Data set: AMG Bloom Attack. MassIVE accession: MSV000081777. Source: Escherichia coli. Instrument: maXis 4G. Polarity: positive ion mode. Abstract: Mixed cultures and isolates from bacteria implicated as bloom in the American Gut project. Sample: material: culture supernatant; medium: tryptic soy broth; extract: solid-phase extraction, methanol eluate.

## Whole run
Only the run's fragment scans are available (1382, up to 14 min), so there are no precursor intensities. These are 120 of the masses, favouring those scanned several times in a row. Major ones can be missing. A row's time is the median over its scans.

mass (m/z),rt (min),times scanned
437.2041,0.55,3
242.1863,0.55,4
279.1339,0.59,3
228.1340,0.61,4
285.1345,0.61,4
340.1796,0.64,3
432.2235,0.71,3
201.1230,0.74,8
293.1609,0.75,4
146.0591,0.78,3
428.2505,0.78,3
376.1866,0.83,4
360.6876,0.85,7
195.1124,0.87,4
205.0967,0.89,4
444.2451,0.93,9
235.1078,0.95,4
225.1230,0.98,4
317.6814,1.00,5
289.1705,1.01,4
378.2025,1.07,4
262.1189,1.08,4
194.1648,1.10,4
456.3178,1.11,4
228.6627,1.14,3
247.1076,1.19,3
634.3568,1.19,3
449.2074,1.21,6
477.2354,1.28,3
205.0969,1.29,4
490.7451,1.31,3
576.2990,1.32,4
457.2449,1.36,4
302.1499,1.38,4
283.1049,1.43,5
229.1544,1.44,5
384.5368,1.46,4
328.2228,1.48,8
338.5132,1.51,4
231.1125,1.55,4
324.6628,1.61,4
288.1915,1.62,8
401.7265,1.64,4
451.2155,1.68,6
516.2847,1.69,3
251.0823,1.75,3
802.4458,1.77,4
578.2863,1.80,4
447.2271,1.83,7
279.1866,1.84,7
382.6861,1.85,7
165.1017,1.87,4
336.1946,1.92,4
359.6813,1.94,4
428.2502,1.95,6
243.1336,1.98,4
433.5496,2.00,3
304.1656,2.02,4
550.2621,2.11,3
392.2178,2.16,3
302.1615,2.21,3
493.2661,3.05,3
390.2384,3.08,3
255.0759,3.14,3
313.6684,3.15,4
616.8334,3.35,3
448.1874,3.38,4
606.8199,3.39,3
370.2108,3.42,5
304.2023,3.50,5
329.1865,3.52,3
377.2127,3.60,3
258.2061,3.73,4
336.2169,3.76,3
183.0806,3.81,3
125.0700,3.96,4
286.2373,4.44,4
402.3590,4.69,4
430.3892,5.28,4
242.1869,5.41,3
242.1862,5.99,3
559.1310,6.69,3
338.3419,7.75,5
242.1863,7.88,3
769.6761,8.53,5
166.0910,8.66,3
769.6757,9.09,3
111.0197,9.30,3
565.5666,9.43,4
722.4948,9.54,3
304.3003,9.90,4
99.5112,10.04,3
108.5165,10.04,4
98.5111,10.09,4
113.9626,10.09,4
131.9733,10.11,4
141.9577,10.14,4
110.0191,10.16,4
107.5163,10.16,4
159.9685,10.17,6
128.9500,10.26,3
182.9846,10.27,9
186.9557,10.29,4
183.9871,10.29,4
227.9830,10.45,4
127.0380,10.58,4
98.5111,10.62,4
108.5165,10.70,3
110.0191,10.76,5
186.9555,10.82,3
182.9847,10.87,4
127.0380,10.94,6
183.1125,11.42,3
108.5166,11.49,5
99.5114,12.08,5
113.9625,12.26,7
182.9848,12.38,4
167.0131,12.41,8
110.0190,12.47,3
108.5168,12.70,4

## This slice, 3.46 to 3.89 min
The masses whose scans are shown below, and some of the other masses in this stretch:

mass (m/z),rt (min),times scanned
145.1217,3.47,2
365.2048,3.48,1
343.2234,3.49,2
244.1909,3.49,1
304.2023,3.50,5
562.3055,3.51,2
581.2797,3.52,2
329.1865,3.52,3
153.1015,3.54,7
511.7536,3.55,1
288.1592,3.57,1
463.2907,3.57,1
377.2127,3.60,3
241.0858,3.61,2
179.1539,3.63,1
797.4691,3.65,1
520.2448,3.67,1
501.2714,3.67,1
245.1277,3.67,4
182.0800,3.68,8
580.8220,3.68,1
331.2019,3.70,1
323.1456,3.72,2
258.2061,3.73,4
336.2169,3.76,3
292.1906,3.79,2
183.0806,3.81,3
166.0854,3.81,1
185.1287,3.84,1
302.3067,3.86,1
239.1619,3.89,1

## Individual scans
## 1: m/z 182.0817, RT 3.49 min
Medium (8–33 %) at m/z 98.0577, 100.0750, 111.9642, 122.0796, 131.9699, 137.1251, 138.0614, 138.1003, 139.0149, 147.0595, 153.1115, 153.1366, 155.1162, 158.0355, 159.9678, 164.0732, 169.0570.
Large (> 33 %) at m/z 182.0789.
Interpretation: The ion is C9H12NO3+. This scan alone may not settle the call.

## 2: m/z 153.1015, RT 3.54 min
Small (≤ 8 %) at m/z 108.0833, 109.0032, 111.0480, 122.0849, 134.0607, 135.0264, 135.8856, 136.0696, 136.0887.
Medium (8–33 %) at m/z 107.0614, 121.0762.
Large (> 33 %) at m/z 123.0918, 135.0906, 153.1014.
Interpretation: The ion is C8H13N2O+. This scan alone may not settle the call.

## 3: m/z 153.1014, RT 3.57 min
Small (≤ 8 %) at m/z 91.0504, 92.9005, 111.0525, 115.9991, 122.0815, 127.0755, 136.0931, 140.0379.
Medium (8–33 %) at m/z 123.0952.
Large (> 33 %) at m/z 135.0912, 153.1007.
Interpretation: The ion is C8H13N2O+. This scan alone may not settle the call. Estimated probability 0.96.
Ranked candidates for C8H12N2O [M+H]+: 0.11 2-(3,6-dimethylpyrazin-2-yl)ethanol, Cc1cnc(C)c(CCO)n1 | 0.04 Cc1cnc(CCO)c(C)n1 (in silico) | 0.85 not listed
Fragment ions: m/z 135.0912 C8H11N2+ loss of H2O | m/z 153.1007 C8H13N2O+ precursor

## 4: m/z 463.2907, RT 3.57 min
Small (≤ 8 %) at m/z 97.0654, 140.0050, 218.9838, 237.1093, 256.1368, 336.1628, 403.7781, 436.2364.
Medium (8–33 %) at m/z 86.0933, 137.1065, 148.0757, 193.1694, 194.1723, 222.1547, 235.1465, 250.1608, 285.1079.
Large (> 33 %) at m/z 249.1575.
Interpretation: Best ion formula, uncertain: C24H39N4O5+. Estimated probability 0.59.
Fragment ions: m/z 137.1065 C8H13N2+ | m/z 193.1694 C12H21N2+ | m/z 235.1465 C18H19+ | m/z 249.1575 C14H21N2O2+

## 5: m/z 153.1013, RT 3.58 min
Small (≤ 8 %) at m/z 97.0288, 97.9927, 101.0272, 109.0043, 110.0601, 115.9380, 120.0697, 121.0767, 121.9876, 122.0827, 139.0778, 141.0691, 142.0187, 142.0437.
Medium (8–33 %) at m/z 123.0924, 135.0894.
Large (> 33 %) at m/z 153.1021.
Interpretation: Best ion formula, uncertain: C8H13N2O+. This scan alone may not settle the call.

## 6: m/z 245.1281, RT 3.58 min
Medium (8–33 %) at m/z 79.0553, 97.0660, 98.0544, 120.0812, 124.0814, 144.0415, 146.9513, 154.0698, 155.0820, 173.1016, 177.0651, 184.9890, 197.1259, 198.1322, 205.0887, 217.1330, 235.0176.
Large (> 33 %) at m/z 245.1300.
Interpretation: Neutral losses: CO to 217.1330, C5H8 to 177.0651.

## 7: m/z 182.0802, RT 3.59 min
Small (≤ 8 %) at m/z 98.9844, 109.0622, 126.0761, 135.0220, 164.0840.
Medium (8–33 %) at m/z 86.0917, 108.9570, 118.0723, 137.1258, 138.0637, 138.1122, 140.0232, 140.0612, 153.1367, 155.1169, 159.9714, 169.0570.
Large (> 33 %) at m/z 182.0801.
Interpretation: The ion is C9H12NO3+. This scan alone may not settle the call.

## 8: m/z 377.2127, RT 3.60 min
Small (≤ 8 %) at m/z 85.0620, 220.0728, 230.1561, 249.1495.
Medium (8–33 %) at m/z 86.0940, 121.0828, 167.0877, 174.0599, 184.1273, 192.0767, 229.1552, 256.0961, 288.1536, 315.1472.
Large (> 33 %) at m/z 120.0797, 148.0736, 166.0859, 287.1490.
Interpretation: Fragments with one fitting formula: 120.0797 C8H10N+. Possible markers: 120.0797 (phenylalanine immonium).

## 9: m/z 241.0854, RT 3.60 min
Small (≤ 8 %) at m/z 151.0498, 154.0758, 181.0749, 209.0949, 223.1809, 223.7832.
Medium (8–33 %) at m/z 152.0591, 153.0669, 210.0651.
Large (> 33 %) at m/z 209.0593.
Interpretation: The ion is C15H13O3+. This scan alone may not settle the call.

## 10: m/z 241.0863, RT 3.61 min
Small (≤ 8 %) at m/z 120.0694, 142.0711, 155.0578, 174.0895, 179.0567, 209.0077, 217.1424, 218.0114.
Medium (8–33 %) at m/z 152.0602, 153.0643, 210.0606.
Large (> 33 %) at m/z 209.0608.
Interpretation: The ion is C15H13O3+. This scan alone may not settle the call.

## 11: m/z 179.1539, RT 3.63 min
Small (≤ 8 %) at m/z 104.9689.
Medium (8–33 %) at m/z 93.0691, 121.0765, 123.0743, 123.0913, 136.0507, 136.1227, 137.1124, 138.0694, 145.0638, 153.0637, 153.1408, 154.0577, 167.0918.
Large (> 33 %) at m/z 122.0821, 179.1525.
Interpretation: Best ion formula, uncertain: C11H19N2+. This scan alone may not settle the call.

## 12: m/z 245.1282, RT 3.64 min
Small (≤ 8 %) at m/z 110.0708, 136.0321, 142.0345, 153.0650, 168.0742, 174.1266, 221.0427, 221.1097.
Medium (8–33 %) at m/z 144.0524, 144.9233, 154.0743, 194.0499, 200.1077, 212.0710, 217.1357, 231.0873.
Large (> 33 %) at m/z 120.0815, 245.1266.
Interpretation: Best ion formula, uncertain: C14H17N2O2+.

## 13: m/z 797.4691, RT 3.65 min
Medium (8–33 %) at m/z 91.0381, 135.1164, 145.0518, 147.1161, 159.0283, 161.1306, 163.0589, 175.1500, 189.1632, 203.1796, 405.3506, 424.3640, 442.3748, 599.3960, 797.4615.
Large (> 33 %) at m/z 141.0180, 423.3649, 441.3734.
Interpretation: The ion is C42H69O14+. This scan alone may not settle the call.

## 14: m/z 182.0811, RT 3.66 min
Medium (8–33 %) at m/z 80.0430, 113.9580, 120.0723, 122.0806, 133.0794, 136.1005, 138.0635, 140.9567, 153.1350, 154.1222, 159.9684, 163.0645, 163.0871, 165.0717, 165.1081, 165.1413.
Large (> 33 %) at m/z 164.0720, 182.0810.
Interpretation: Best ion formula, uncertain: C9H12NO3+.

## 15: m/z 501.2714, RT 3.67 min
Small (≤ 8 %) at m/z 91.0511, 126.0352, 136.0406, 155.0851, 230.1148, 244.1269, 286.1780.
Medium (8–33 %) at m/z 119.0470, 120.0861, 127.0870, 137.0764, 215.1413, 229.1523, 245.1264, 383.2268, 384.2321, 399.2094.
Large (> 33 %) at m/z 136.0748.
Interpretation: Fragments with one fitting formula: 155.0851 C12H11+, 136.0748 C8H10NO+. Possible markers: 136.0748 (tyrosine immonium).

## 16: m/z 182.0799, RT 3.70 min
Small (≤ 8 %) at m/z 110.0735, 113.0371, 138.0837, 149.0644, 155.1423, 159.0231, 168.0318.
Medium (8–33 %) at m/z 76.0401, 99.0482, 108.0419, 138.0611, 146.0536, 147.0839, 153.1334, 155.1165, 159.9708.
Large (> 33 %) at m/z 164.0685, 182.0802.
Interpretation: Best ion formula, uncertain: C9H12NO3+. This scan alone may not settle the call.

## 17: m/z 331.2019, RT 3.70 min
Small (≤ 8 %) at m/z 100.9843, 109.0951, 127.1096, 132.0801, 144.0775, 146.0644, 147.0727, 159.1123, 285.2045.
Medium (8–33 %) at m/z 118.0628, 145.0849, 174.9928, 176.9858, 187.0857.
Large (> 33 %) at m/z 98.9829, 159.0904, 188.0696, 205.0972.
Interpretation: Tentatively Trp-C8:0, CCCCCCCC(=O)NC(Cc1c[nH]c2ccccc12)C(=O)O or a related isomer (C19H26N2O3, [M+H]+). This scan alone may not settle the call. Estimated probability 0.69.
Ranked candidates for C19H26N2O3 [M+H]+: 0.28 Trp-C8:0, CCCCCCCC(=O)NC(Cc1c[nH]c2ccccc12)C(=O)O | 0.09 3-(1H-indol-3-yl)-2-(2-propylpentanoylamino)propanoic acid, CCCC(CCC)C(=O)NC(Cc1c[nH]c2ccccc12)C(=O)O | 0.04 CCC(CC)C(C)C(=O)NC(Cc1c[nH]c2ccccc12)C(=O)O | 0.03 CCC(CC(=O)NC(Cc1c[nH]c2ccccc12)C(=O)O)C(C)C | 0.56 not listed
Fragment ions: m/z 132.0801 C9H10N+ | m/z 145.0849 C7H13O3+ | m/z 159.0904 C10H11N2+ | m/z 159.1123 C7H15N2O2+ | m/z 187.0857 C11H11N2O+ | m/z 188.0696 C11H10NO2+

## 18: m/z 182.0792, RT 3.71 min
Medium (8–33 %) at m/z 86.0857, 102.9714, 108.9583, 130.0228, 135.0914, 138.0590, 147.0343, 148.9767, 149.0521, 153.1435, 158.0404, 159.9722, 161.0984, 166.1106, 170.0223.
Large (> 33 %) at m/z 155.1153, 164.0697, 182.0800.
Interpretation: No confident match or formula.

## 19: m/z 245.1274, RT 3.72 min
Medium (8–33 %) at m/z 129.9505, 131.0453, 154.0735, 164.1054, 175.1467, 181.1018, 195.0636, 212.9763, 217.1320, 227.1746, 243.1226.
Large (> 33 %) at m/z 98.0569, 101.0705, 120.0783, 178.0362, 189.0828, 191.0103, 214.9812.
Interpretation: Neutral losses: CO to 217.1320. Fragments with one fitting formula: 101.0705 C4H9N2O+.

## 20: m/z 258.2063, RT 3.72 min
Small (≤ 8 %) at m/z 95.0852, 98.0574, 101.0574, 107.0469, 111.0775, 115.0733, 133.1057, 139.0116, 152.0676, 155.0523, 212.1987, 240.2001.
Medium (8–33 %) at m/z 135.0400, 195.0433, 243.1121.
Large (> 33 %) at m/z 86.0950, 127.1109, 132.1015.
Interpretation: C14H28NO3+; most likely C14H27NO3 as [M+H]+. No structure assigned. Estimated probability 0.79. Likely class: Carboxylic acids and derivatives. This scan alone may not settle the call.
Fragment ions: m/z 86.0950 C5H12N+ | m/z 95.0852 C7H11+ | m/z 127.1109 C8H15O+ | m/z 132.1015 C6H14NO2+ | m/z 212.1987 C13H26NO+ loss of CH2O2

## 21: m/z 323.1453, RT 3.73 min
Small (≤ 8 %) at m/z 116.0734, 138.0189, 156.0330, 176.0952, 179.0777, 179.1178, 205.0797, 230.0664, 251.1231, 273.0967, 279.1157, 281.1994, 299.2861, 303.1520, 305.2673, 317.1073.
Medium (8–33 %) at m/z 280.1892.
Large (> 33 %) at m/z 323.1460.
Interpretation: Unknown.

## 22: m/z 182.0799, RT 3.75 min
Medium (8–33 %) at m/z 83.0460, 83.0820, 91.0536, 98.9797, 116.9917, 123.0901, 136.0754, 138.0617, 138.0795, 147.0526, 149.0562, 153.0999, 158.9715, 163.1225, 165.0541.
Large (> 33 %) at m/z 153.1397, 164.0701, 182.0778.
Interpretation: Fragments with one fitting formula: 136.0754 C8H10NO+, 91.0536 C7H7+. Possible markers: 136.0754 (tyrosine immonium), 91.0536 (benzyl or tropylium).

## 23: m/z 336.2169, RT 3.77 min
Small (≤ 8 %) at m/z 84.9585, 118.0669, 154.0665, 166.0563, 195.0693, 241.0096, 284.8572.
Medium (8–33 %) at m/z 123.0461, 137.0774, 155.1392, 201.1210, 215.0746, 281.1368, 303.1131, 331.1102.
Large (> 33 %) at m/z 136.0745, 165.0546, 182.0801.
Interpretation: Likely C10:0 N-Acyl Tyrosine, CCCCCCCCCC(=O)NC(Cc1ccc(O)cc1)C(=O)O or a close isomer (C19H29NO4, [M+H]+). Estimated probability 0.75. Likely class: Carboxylic acids and derivatives.
Ranked candidates for C19H29NO4 [M+H]+: 0.42 C10:0 N-Acyl Tyrosine, CCCCCCCCCC(=O)NC(Cc1ccc(O)cc1)C(=O)O | 0.58 not listed
Fragment ions: m/z 136.0745 C8H10NO+ | m/z 182.0801 C9H12NO3+

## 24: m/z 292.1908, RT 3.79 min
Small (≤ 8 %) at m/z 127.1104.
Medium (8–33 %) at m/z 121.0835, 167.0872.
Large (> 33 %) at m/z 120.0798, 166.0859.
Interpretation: C17H26NO3+; most likely C17H25NO3 as [M+H]+. No structure assigned. This scan alone may not settle the call. Estimated probability 0.88.
Ranked candidates for C17H25NO3 [M+H]+: 0.17 Phe-C8:0, CCCCCCCC(=O)NC(Cc1ccccc1)C(=O)O | 0.03 CC(C)CCCCC(=O)NC(Cc1ccccc1)C(=O)O (in silico) | 0.80 not listed
Fragment ions: m/z 120.0798 C8H10N+ | m/z 166.0859 C9H12NO2+

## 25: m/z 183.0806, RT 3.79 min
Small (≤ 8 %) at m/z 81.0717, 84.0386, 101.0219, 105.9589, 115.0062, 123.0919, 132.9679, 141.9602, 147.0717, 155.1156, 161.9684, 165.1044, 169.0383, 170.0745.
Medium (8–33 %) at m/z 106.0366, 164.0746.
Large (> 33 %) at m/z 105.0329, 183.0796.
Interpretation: [M+H]+ of C13H10O; best candidate, uncertain: Benzophenone, O=C(c1ccccc1)c1ccccc1. Estimated probability 0.58.
Ranked candidates for C13H10O [M+H]+: 0.58 Benzophenone, O=C(c1ccccc1)c1ccccc1 | 0.03 Atractylodin, CC=CC#CC#CC=Cc1ccco1 | 0.39 not listed
Fragment ions: m/z 105.0329 C7H5O+ loss of C6H6 | m/z 183.0796 C13H11O+ precursor

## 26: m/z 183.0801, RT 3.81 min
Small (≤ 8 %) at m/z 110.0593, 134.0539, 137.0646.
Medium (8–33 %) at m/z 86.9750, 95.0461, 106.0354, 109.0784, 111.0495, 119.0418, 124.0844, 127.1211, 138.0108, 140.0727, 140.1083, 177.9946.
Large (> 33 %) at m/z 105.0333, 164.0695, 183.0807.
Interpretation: Neutral losses: HNCO to 140.0727, C2H2O3 to 109.0784, C6H6 to 105.0333.

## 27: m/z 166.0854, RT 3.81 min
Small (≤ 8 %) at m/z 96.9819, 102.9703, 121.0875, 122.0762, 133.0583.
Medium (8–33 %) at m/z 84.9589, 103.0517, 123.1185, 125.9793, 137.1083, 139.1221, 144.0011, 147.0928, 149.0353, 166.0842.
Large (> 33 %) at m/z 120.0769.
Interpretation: The ion is C9H12NO2+. This scan alone may not settle the call.

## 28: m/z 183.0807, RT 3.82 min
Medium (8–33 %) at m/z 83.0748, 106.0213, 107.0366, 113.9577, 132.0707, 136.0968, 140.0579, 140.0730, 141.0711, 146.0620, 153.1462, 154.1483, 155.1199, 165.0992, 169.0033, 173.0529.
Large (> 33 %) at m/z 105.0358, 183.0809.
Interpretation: No annotation.

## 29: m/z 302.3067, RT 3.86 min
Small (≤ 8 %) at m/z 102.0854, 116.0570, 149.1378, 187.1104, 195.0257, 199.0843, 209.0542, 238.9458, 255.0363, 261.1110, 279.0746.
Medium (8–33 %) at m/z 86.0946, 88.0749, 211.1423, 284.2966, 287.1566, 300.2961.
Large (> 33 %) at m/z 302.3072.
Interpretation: Fragments with one fitting formula: 88.0749 C4H10NO+.

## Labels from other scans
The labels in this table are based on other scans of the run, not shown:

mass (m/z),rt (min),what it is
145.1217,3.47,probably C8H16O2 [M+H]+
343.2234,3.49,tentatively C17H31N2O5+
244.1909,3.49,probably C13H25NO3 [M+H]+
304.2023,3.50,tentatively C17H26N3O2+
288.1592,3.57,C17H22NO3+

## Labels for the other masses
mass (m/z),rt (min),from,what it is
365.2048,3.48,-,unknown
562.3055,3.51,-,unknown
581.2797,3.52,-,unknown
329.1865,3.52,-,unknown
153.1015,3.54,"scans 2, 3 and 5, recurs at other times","probably C8H13N2O+ (perhaps background, or a peak's tail)"
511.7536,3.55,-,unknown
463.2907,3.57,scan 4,tentatively C24H39N4O5+
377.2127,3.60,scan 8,unknown
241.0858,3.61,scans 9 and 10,probably C15H13O3+
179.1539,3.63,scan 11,tentatively C11H19N2+
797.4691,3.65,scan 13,probably C42H69O14+
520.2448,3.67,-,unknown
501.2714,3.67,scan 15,unknown
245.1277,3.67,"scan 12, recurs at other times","tentatively C14H17N2O2+ (perhaps background, or a peak's tail)"
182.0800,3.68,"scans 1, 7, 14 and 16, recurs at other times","probably C9H12NO3+ (perhaps background, or a peak's tail)"
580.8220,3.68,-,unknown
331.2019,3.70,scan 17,"tentatively Trp-C8:0 or an isomer, C19H26N2O3 [M+H]+"
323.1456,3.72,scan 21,unknown
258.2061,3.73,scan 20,probably C14H27NO3 [M+H]+
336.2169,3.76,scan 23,"likely C10:0 N-Acyl Tyrosine or an isomer, C19H29NO4 [M+H]+"
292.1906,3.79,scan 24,probably C17H25NO3 [M+H]+
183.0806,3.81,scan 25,"tentatively Benzophenone, C13H10O [M+H]+, usually a lab contaminant"
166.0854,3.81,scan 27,probably C9H12NO2+
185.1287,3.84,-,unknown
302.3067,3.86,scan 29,unknown
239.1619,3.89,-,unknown